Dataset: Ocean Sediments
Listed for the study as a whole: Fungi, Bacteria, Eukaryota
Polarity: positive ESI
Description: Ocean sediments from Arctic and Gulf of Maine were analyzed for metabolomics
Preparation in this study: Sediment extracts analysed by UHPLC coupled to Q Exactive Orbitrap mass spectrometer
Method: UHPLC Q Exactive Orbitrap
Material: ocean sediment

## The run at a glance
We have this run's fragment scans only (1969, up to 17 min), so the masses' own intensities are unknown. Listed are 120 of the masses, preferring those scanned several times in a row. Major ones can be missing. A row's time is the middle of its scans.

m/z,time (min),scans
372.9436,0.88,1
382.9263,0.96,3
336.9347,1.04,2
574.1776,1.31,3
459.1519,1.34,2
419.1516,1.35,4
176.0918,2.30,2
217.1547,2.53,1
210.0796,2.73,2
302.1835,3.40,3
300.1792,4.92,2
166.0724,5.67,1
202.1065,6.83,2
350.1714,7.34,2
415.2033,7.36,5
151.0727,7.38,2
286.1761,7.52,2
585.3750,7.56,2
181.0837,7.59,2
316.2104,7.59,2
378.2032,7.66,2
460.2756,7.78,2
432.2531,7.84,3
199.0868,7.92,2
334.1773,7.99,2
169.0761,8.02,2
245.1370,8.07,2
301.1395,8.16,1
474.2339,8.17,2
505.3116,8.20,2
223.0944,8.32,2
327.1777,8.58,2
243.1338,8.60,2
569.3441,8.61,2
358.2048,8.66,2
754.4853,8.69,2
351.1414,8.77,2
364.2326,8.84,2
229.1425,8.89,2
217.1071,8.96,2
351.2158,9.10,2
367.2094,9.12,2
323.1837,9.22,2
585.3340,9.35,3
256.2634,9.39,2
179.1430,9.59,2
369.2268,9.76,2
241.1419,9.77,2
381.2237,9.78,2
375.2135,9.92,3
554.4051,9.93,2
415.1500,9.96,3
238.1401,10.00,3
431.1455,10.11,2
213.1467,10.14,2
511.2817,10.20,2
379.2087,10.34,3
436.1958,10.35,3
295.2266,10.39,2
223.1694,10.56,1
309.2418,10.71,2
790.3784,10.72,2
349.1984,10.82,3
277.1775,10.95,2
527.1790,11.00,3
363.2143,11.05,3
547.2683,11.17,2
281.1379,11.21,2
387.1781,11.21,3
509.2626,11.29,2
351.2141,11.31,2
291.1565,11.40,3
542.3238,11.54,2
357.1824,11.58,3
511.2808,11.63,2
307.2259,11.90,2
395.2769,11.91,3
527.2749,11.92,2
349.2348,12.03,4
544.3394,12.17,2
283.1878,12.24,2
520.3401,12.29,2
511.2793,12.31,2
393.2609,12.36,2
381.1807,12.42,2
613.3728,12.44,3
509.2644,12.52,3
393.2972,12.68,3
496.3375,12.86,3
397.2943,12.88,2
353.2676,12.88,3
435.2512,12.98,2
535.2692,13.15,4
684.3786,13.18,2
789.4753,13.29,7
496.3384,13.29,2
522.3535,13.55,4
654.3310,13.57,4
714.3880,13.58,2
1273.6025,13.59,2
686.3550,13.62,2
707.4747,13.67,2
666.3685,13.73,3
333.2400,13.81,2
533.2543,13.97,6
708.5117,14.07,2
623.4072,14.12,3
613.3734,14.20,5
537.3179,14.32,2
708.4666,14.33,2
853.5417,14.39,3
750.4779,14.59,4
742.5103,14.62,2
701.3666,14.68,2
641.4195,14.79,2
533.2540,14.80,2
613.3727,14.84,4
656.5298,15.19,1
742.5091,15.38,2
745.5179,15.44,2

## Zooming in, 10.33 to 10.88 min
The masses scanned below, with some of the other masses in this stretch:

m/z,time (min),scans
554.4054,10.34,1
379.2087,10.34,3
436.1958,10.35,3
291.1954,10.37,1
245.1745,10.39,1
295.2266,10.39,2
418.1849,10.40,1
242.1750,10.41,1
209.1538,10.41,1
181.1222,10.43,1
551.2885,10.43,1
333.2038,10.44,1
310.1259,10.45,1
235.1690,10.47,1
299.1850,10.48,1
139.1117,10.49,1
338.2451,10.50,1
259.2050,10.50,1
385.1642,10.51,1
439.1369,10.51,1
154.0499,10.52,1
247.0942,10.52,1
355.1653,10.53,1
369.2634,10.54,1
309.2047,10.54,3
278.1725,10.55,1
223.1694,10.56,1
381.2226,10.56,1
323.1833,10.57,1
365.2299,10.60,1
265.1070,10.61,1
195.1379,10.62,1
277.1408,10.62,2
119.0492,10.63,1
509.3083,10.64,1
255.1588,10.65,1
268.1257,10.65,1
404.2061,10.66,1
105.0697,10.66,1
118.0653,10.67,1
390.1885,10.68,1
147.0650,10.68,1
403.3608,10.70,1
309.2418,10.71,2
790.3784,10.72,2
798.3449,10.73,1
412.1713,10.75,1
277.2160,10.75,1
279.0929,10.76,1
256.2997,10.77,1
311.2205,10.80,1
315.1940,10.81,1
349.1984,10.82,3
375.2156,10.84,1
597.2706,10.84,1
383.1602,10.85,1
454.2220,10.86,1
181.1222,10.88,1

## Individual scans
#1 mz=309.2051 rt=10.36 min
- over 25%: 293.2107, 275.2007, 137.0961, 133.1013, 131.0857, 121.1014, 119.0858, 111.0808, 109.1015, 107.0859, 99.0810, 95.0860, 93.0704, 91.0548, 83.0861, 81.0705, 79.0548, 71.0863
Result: Composition C18H29O4+; not identified further.
Peak assignments: 71.0863 C5H11+; 79.0548 C6H7+; 81.0705 C6H9+; 83.0861 C6H11+; 91.0548 C7H7+; 93.0704 C7H9+; 95.0860 C7H11+; 99.0810 C6H11O+; 107.0859 C8H11+; 109.1015 C8H13+; 111.0808 C7H11O+ loss of C11H18O3; 119.0858 C9H11+ loss of C9H18O4; 121.1014 C9H13+ loss of C9H16O4; 131.0857 C10H11+ loss of C8H18O4; 133.1013 C10H13+ loss of C8H16O4; 137.0961 C9H13O+ loss of C9H16O3

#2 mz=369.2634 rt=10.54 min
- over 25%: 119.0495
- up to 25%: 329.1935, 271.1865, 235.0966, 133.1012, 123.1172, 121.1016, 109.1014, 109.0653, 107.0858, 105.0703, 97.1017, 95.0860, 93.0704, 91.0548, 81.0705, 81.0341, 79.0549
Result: Best ion formula, uncertain: C21H37O5+.
Peak assignments: 81.0341 C5H5O+; 81.0705 C6H9+; 91.0548 C7H7+; 93.0704 C7H9+; 95.0860 C7H11+; 109.0653 C7H9O+; 109.1014 C8H13+; 119.0495 C8H7O+; 121.1016 C9H13+

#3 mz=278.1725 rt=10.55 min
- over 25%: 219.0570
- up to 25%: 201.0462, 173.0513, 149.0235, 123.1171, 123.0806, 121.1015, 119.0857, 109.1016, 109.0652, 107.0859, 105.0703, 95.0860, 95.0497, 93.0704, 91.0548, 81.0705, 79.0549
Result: By mass alone: 95.0860 C7H11+, 81.0705 C6H9+. No confident formula. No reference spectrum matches.

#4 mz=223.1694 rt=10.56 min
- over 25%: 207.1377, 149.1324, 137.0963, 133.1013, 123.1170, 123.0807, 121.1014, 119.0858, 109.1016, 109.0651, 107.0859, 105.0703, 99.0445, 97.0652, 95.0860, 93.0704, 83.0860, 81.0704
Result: Ion C14H23O2+, likely [M+H]+ of C14H22O2; structure open.
Peak assignments: 81.0704 C6H9+ loss of C8H14O2; 83.0860 C6H11+ loss of C8H12O2; 93.0704 C7H9+ loss of C7H14O2; 95.0860 C7H11+ loss of C7H12O2; 97.0652 C6H9O+ loss of C8H14O; 99.0445 C5H7O2+ loss of C9H16; 105.0703 C8H9+ loss of C6H14O2; 107.0859 C8H11+ loss of C6H12O2; 109.0651 C7H9O+ loss of C7H14O; 109.1016 C8H13+ loss of C6H10O2; 119.0858 C9H11+ loss of C5H12O2; 121.1014 C9H13+ loss of C5H10O2; 123.0807 C8H11O+ loss of C6H12O; 123.1170 C9H15+ loss of C5H8O2; 133.1013 C10H13+ loss of C4H10O2; 137.0963 C9H13O+ loss of C5H10O; 149.1324 C11H17+ loss of C3H6O2; 207.1377 C13H19O2+ loss of CH4

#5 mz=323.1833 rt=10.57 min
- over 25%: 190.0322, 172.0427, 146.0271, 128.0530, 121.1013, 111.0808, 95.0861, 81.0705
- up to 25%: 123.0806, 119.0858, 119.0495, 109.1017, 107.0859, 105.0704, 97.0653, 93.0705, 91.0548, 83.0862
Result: By mass alone: 123.0806 C8H11O+, 121.1013 C9H13+, 119.0858 C9H11+, 111.0808 C7H11O+, 109.1017 C8H13+, 107.0859 C8H11+, 105.0704 C8H9+, 97.0653 C6H9O+, 95.0861 C7H11+, 93.0705 C7H9+, 91.0548 C7H7+, 83.0862 C6H11+, 81.0705 C6H9+. No confident formula. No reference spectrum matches.

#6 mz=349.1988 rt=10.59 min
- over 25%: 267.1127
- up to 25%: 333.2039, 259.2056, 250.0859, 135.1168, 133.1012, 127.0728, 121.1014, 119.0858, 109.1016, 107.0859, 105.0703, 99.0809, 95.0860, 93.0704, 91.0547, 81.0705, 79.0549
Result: By mass alone: 135.1168 C10H15+, 133.1012 C10H13+, 121.1014 C9H13+, 119.0858 C9H11+, 109.1016 C8H13+, 107.0859 C8H11+, 105.0703 C8H9+, 99.0809 C6H11O+, 95.0860 C7H11+, 93.0704 C7H9+, 91.0547 C7H7+, 81.0705 C6H9+, 79.0549 C6H7+. No confident formula. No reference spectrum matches.

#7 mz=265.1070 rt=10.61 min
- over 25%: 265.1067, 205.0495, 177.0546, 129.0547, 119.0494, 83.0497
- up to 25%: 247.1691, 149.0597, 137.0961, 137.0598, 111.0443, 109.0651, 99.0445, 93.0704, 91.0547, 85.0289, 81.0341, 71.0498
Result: Composition C14H17O5+; not identified further.
Peak assignments: 71.0498 C4H7O+ loss of C10H10O4; 81.0341 C5H5O+ loss of C9H12O4; 83.0497 C5H7O+ loss of C9H10O4; 85.0289 C4H5O2+ loss of C10H12O3; 91.0547 C7H7+ loss of C7H10O5; 93.0704 C7H9+ loss of C7H8O5; 99.0445 C5H7O2+ loss of C9H10O3; 111.0443 C6H7O2+ loss of C8H10O3; 119.0494 C8H7O+ loss of C6H10O4; 129.0547 C6H9O3+ loss of C8H8O2; 137.0598 C8H9O2+ loss of C6H8O3; 149.0597 C9H9O2+ loss of C5H8O3; 177.0546 C10H9O3+ loss of C4H8O2; 205.0495 C11H9O4+ loss of C3H8O; 265.1067 precursor

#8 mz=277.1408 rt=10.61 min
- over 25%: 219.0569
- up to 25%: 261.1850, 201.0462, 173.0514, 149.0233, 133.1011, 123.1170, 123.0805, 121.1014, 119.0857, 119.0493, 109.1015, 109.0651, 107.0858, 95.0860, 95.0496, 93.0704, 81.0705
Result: Best ion formula, uncertain: C14H22NaO4+. Another ion of the same compound would help confirm this. Some main peaks are unassigned, so the spectrum may be mixed.

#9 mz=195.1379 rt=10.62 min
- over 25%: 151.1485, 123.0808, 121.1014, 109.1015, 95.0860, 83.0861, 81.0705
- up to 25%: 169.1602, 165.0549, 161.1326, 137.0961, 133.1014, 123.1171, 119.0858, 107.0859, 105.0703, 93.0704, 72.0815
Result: Composition C12H19O2+; not identified further.
Peak assignments: 81.0705 C6H9+ loss of C6H10O2; 83.0861 C6H11+ loss of C6H8O2; 93.0704 C7H9+ loss of C5H10O2; 95.0860 C7H11+ loss of C5H8O2; 105.0703 C8H9+ loss of C4H10O2; 107.0859 C8H11+ loss of C4H8O2; 109.1015 C8H13+ loss of C4H6O2; 119.0858 C9H11+ loss of C3H8O2; 121.1014 C9H13+ loss of C3H6O2; 123.0808 C8H11O+ loss of C4H8O; 123.1171 C9H15+ loss of C3H4O2; 133.1014 C10H13+ loss of C2H6O2; 137.0961 C9H13O+ loss of C3H6O; 151.1485 C11H19+ loss of CO2

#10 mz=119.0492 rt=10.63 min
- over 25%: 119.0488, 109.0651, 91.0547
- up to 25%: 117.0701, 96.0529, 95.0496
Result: Composition C8H7O+; not identified further.
Peak assignments: 91.0547 C7H7+ loss of CO; 119.0488 precursor

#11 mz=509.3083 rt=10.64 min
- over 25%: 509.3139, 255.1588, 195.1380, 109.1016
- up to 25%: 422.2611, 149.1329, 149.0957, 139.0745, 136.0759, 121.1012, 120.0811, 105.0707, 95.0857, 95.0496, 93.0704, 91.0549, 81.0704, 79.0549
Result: Possibly a dimer of the ion at 255.1588. By mass alone: 149.1329 C11H17+, 136.0759 C8H10NO+, 121.1012 C9H13+, 120.0811 C8H10N+, 109.1016 C8H13+, 95.0857 C7H11+, 95.0496 C6H7O+, 93.0704 C7H9+, 91.0549 C7H7+, 81.0704 C6H9+, 79.0549 C6H7+. No confident formula. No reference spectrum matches.

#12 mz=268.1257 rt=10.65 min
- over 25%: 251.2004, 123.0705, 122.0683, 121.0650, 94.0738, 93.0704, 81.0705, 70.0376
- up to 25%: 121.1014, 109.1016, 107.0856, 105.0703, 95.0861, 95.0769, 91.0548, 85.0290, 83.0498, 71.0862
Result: Precursor loses C6H10O4 to 122.0683. By mass alone: 85.0290 C4H5O2+, 83.0498 C5H7O+, 81.0705 C6H9+. No confident formula. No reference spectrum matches.

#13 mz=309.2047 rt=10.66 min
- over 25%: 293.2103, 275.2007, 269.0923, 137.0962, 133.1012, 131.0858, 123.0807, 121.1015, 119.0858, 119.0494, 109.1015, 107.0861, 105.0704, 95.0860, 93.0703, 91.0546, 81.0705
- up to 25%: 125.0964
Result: By mass alone: 137.0962 C9H13O+, 133.1012 C10H13+, 131.0858 C10H11+, 125.0964 C8H13O+, 123.0807 C8H11O+, 121.1015 C9H13+, 119.0858 C9H11+, 109.1015 C8H13+, 107.0861 C8H11+, 105.0704 C8H9+, 95.0860 C7H11+, 93.0703 C7H9+, 91.0546 C7H7+, 81.0705 C6H9+. No confident formula. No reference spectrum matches.

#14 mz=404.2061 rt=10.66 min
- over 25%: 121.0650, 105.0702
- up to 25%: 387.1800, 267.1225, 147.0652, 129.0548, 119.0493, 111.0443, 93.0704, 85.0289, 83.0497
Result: Ion C22H30NO6+, likely [M+NH4]+ of C22H26O6; structure open.
Chance of each structure for C22H26O6 [M+NH4]+: Cc1ccc(C2OC3COC(c4ccc(C)cc4)OC3C(C(O)CO)O2)cc1 0.47; Cc1ccc(C2OCC(C(O)C(O)C3COC(c4ccc(C)cc4)O3)O2)cc1 0.09; Cc1ccccc1C1OC2COC(c3ccccc3C)OC2C(C(O)CO)O1 0.04; Cc1ccc(C2OCC(C3OC(c4ccc(C)cc4)OC3C(O)CO)O2)cc1 0.03; not listed 0.37
Peak assignments: 93.0704 C7H9+; 105.0702 C8H9+; 121.0650 C8H9O+; 129.0548 C6H9O3+; 147.0652 C6H11O4+

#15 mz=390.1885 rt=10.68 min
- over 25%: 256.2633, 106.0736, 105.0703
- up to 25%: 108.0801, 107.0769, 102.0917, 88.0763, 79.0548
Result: Best ion formula, uncertain: C19H29NNaO6+. Another ion of the same compound would help confirm this. Some main peaks are unassigned, so the spectrum may be mixed.

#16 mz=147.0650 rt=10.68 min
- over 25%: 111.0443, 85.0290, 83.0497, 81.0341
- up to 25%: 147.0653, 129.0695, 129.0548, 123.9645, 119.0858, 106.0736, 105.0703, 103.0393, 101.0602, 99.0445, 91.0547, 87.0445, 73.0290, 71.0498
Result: Composition C6H11O4+; not identified further.
Peak assignments: 71.0498 C4H7O+ loss of C2H4O3; 73.0290 C3H5O2+ loss of C3H6O2; 81.0341 C5H5O+; 83.0497 C5H7O+ loss of CH2O2 + H2O; 85.0290 C4H5O2+ loss of C2H6O2; 87.0445 C4H7O2+ loss of C2H4O2; 99.0445 C5H7O2+ loss of CH4O2; 111.0443 C6H7O2+ loss of 2 H2O; 129.0548 C6H9O3+ loss of H2O; 147.0653 precursor

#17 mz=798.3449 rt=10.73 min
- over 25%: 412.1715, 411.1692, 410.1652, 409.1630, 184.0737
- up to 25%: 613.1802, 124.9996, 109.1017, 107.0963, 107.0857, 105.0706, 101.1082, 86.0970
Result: By mass alone: 109.1017 C8H13+, 107.0857 C8H11+, 105.0706 C8H9+, 86.0970 C5H12N+. No confident formula. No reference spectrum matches.

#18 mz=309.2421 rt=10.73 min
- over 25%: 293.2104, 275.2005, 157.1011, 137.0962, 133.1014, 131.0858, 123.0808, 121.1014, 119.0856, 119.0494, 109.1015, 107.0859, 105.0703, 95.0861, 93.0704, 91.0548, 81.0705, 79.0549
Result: Composition C19H33O3+; not identified further. Class: Fatty Acyls. This scan alone may not settle the call.
Peak assignments: 79.0549 C6H7+; 81.0705 C6H9+; 91.0548 C7H7+; 93.0704 C7H9+; 95.0861 C7H11+; 105.0703 C8H9+; 107.0859 C8H11+; 109.1015 C8H13+; 119.0494 C8H7O+; 119.0856 C9H11+ loss of C10H22O3; 121.1014 C9H13+ loss of C10H20O3; 123.0808 C8H11O+ loss of C11H22O2; 131.0858 C10H11+; 133.1014 C10H13+ loss of C9H20O3; 137.0962 C9H13O+ loss of C10H20O2; 157.1011 C12H13+; 275.2005 C18H27O2+

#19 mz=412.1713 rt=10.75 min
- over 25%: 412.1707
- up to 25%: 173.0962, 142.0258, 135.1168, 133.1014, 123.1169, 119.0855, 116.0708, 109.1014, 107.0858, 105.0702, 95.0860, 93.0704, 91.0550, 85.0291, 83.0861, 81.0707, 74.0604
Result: By mass alone: 135.1168 C10H15+, 133.1014 C10H13+, 123.1169 C9H15+, 119.0855 C9H11+, 116.0708 C5H10NO2+, 109.1014 C8H13+, 107.0858 C8H11+, 105.0702 C8H9+, 95.0860 C7H11+, 93.0704 C7H9+, 85.0291 C4H5O2+, 83.0861 C6H11+, 74.0604 C3H8NO+. No confident formula. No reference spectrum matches.

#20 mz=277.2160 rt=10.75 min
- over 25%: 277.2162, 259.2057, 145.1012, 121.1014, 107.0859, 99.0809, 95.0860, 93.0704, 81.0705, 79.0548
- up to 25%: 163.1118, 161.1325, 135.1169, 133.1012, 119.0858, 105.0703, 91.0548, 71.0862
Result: Composition C18H29O2+; not identified further.
Peak assignments: 71.0862 C5H11+; 79.0548 C6H7+ loss of C12H22O2; 81.0705 C6H9+ loss of C12H20O2; 91.0548 C7H7+ loss of C11H22O2; 93.0704 C7H9+ loss of C11H20O2; 95.0860 C7H11+ loss of C11H18O2; 99.0809 C6H11O+ loss of C12H18O; 105.0703 C8H9+ loss of C10H20O2; 107.0859 C8H11+ loss of C10H18O2; 119.0858 C9H11+ loss of C9H18O2; 121.1014 C9H13+ loss of C9H16O2; 133.1012 C10H13+ loss of C8H16O2; 135.1169 C10H15+ loss of C8H14O2; 145.1012 C11H13+ loss of C7H16O2; 161.1325 C12H17+ loss of C6H12O2; 163.1118 C11H15O+ loss of C7H14O; 259.2057 C18H27O+ loss of H2O; 277.2162 precursor

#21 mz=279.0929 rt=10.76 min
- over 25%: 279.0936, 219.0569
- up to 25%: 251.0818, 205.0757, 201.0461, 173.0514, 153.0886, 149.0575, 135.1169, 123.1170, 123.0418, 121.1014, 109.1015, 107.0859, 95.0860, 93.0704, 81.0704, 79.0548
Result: Composition C18H16OP+; not identified further.

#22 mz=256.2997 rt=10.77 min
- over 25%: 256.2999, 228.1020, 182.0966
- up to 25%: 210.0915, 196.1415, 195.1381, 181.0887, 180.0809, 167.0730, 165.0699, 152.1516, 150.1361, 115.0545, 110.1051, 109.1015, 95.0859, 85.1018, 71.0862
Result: By mass alone: 85.1018 C6H13+. No confident formula. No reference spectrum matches.

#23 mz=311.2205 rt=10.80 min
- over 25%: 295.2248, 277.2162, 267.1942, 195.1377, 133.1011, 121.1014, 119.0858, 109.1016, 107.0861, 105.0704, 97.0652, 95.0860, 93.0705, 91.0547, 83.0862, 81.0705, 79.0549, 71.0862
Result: Level 3: related to FA 18:3;O, with +O (+15.9949 Da). So [M+H]+ of C18H30O4. Treat the relationship as a lead only.
Peak assignments: 71.0862 C5H11+; 79.0549 C6H7+; 81.0705 C6H9+; 83.0862 C6H11+; 91.0547 C7H7+; 93.0705 C7H9+; 95.0860 C7H11+; 97.0652 C6H9O+; 105.0704 C8H9+; 107.0861 C8H11+; 109.1016 C8H13+; 119.0858 C9H11+ loss of C9H20O4; 121.1014 C9H13+ loss of C9H18O4; 133.1011 C10H13+ loss of C8H18O4; 195.1377 C12H19O2+ loss of C6H12O2

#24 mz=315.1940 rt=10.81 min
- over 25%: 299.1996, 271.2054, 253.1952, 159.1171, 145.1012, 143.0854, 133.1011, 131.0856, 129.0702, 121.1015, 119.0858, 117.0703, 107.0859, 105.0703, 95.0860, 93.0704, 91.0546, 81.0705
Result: Composition C20H27O3+; not identified further.
Peak assignments: 81.0705 C6H9+; 91.0546 C7H7+; 93.0704 C7H9+; 95.0860 C7H11+; 105.0703 C8H9+; 107.0859 C8H11+; 117.0703 C9H9+ loss of C11H18O3; 119.0858 C9H11+ loss of C11H16O3; 121.1015 C9H13+ loss of C11H14O3; 129.0702 C10H9+ loss of C10H18O3; 131.0856 C10H11+ loss of C10H16O3; 133.1011 C10H13+ loss of C10H14O3; 143.0854 C11H11+ loss of C9H16O3; 145.1012 C11H13+ loss of C9H14O3; 159.1171 C12H15+ loss of C8H12O3; 253.1952 C19H25+ loss of CH2O3; 271.2054 C19H27O+ loss of CO2

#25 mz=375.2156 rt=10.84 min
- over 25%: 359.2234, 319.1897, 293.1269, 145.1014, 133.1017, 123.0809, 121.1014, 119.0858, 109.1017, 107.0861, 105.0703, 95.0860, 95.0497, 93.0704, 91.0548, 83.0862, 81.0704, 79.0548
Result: Best ion formula, uncertain: C20H32NaO5+.
Chance of each structure for C20H32O5 [M+Na]+: Prostaglandin H2, CCCCCC(O)C=CC1C2CC(OO2)C1CC=CCCCC(=O)O 0.11; Thromboxane A2, CCCCCC(O)C=CC1OC2CC(O2)C1CC=CCCCC(=O)O 0.09; not listed 0.80
Peak assignments: 79.0548 C6H7+; 81.0704 C6H9+; 83.0862 C6H11+; 91.0548 C7H7+; 93.0704 C7H9+; 95.0497 C6H7O+; 95.0860 C7H11+; 105.0703 C8H9+; 107.0861 C8H11+; 109.1017 C8H13+; 119.0858 C9H11+; 121.1014 C9H13+; 123.0809 C8H11O+; 133.1017 C10H13+; 145.1014 C11H13+; 319.1897 C17H28NaO4+ loss of C3H4O

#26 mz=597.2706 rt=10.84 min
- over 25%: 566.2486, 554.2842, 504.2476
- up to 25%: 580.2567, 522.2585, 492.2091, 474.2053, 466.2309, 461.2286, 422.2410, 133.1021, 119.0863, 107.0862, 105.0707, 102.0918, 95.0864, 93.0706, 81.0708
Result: By mass alone: 119.0863 C9H11+, 107.0862 C8H11+, 102.0918 C5H12NO+, 93.0706 C7H9+. No confident formula. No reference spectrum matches.

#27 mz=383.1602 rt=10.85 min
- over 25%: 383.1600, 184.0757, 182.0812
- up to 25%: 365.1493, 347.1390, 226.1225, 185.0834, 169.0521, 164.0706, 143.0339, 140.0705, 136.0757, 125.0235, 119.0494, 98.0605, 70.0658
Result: Ion C21H23N2O5+; neutral C21H22N2O5, RDBE 12; structure open.
Peak assignments: 98.0605 C5H8NO+; 119.0494 C8H7O+; 140.0705 C7H10NO2+; 182.0812 C9H12NO3+; 184.0757 C12H10NO+ loss of C9H13NO4; 226.1225 C15H16NO+ loss of C6H7NO4; 347.1390 C21H19N2O3+ loss of 2 H2O; 365.1493 C21H21N2O4+ loss of H2O; 383.1600 precursor

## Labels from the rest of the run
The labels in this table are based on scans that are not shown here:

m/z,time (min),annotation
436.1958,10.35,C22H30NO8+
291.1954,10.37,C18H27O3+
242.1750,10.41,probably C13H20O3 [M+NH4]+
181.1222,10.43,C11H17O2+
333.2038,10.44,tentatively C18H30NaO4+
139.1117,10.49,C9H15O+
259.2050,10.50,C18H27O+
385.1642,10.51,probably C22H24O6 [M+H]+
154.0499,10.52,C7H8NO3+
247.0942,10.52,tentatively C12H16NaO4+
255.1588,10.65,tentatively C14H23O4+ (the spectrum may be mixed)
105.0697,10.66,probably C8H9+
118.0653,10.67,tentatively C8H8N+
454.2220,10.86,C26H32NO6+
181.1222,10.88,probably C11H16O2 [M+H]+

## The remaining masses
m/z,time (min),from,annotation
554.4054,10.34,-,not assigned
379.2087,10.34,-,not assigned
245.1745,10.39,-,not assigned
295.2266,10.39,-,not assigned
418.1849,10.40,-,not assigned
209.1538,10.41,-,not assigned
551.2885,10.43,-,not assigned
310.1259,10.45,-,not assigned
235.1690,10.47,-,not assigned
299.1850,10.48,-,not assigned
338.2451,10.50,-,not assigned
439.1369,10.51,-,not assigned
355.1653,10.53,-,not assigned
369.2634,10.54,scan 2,tentatively C21H37O5+
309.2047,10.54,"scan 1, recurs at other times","C18H29O4+ (perhaps background, or a peak's tail)"
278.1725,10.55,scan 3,not assigned
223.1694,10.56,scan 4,probably C14H22O2 [M+H]+
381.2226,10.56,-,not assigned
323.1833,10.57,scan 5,not assigned
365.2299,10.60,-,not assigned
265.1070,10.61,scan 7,C14H17O5+
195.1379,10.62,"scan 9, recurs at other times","C12H19O2+ (perhaps background, or a peak's tail)"
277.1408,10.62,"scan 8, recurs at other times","tentatively C14H22NaO4+ (the spectrum may be mixed) (perhaps background, or a peak's tail)"
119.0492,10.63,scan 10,C8H7O+
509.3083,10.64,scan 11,not assigned
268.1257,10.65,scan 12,not assigned
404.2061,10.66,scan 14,probably C22H26O6 [M+NH4]+
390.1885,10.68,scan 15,tentatively C19H29NNaO6+ (the spectrum may be mixed)
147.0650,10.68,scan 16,C6H11O4+
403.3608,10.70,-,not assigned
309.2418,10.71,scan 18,probably C19H33O3+
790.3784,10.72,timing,probably [2M+NH4]+ of the molecule that gives 404.2061 (C22H26O6)
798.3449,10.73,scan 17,not assigned
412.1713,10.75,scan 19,not assigned
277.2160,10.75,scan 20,C18H29O2+
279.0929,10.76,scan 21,probably C18H16OP+
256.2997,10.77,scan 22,not assigned
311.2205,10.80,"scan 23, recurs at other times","probably C18H30O4 [M+H]+ (perhaps background, or a peak's tail)"
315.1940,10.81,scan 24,C20H27O3+
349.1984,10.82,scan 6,not assigned
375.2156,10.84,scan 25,tentatively C20H32NaO5+
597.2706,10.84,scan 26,not assigned
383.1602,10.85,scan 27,C21H23N2O5+

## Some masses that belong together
- At 10.66 min, 2 masses probably come from one molecule, C22H26O6: 404.2061 [M+NH4]+ and 790.3784 [2M+NH4]+.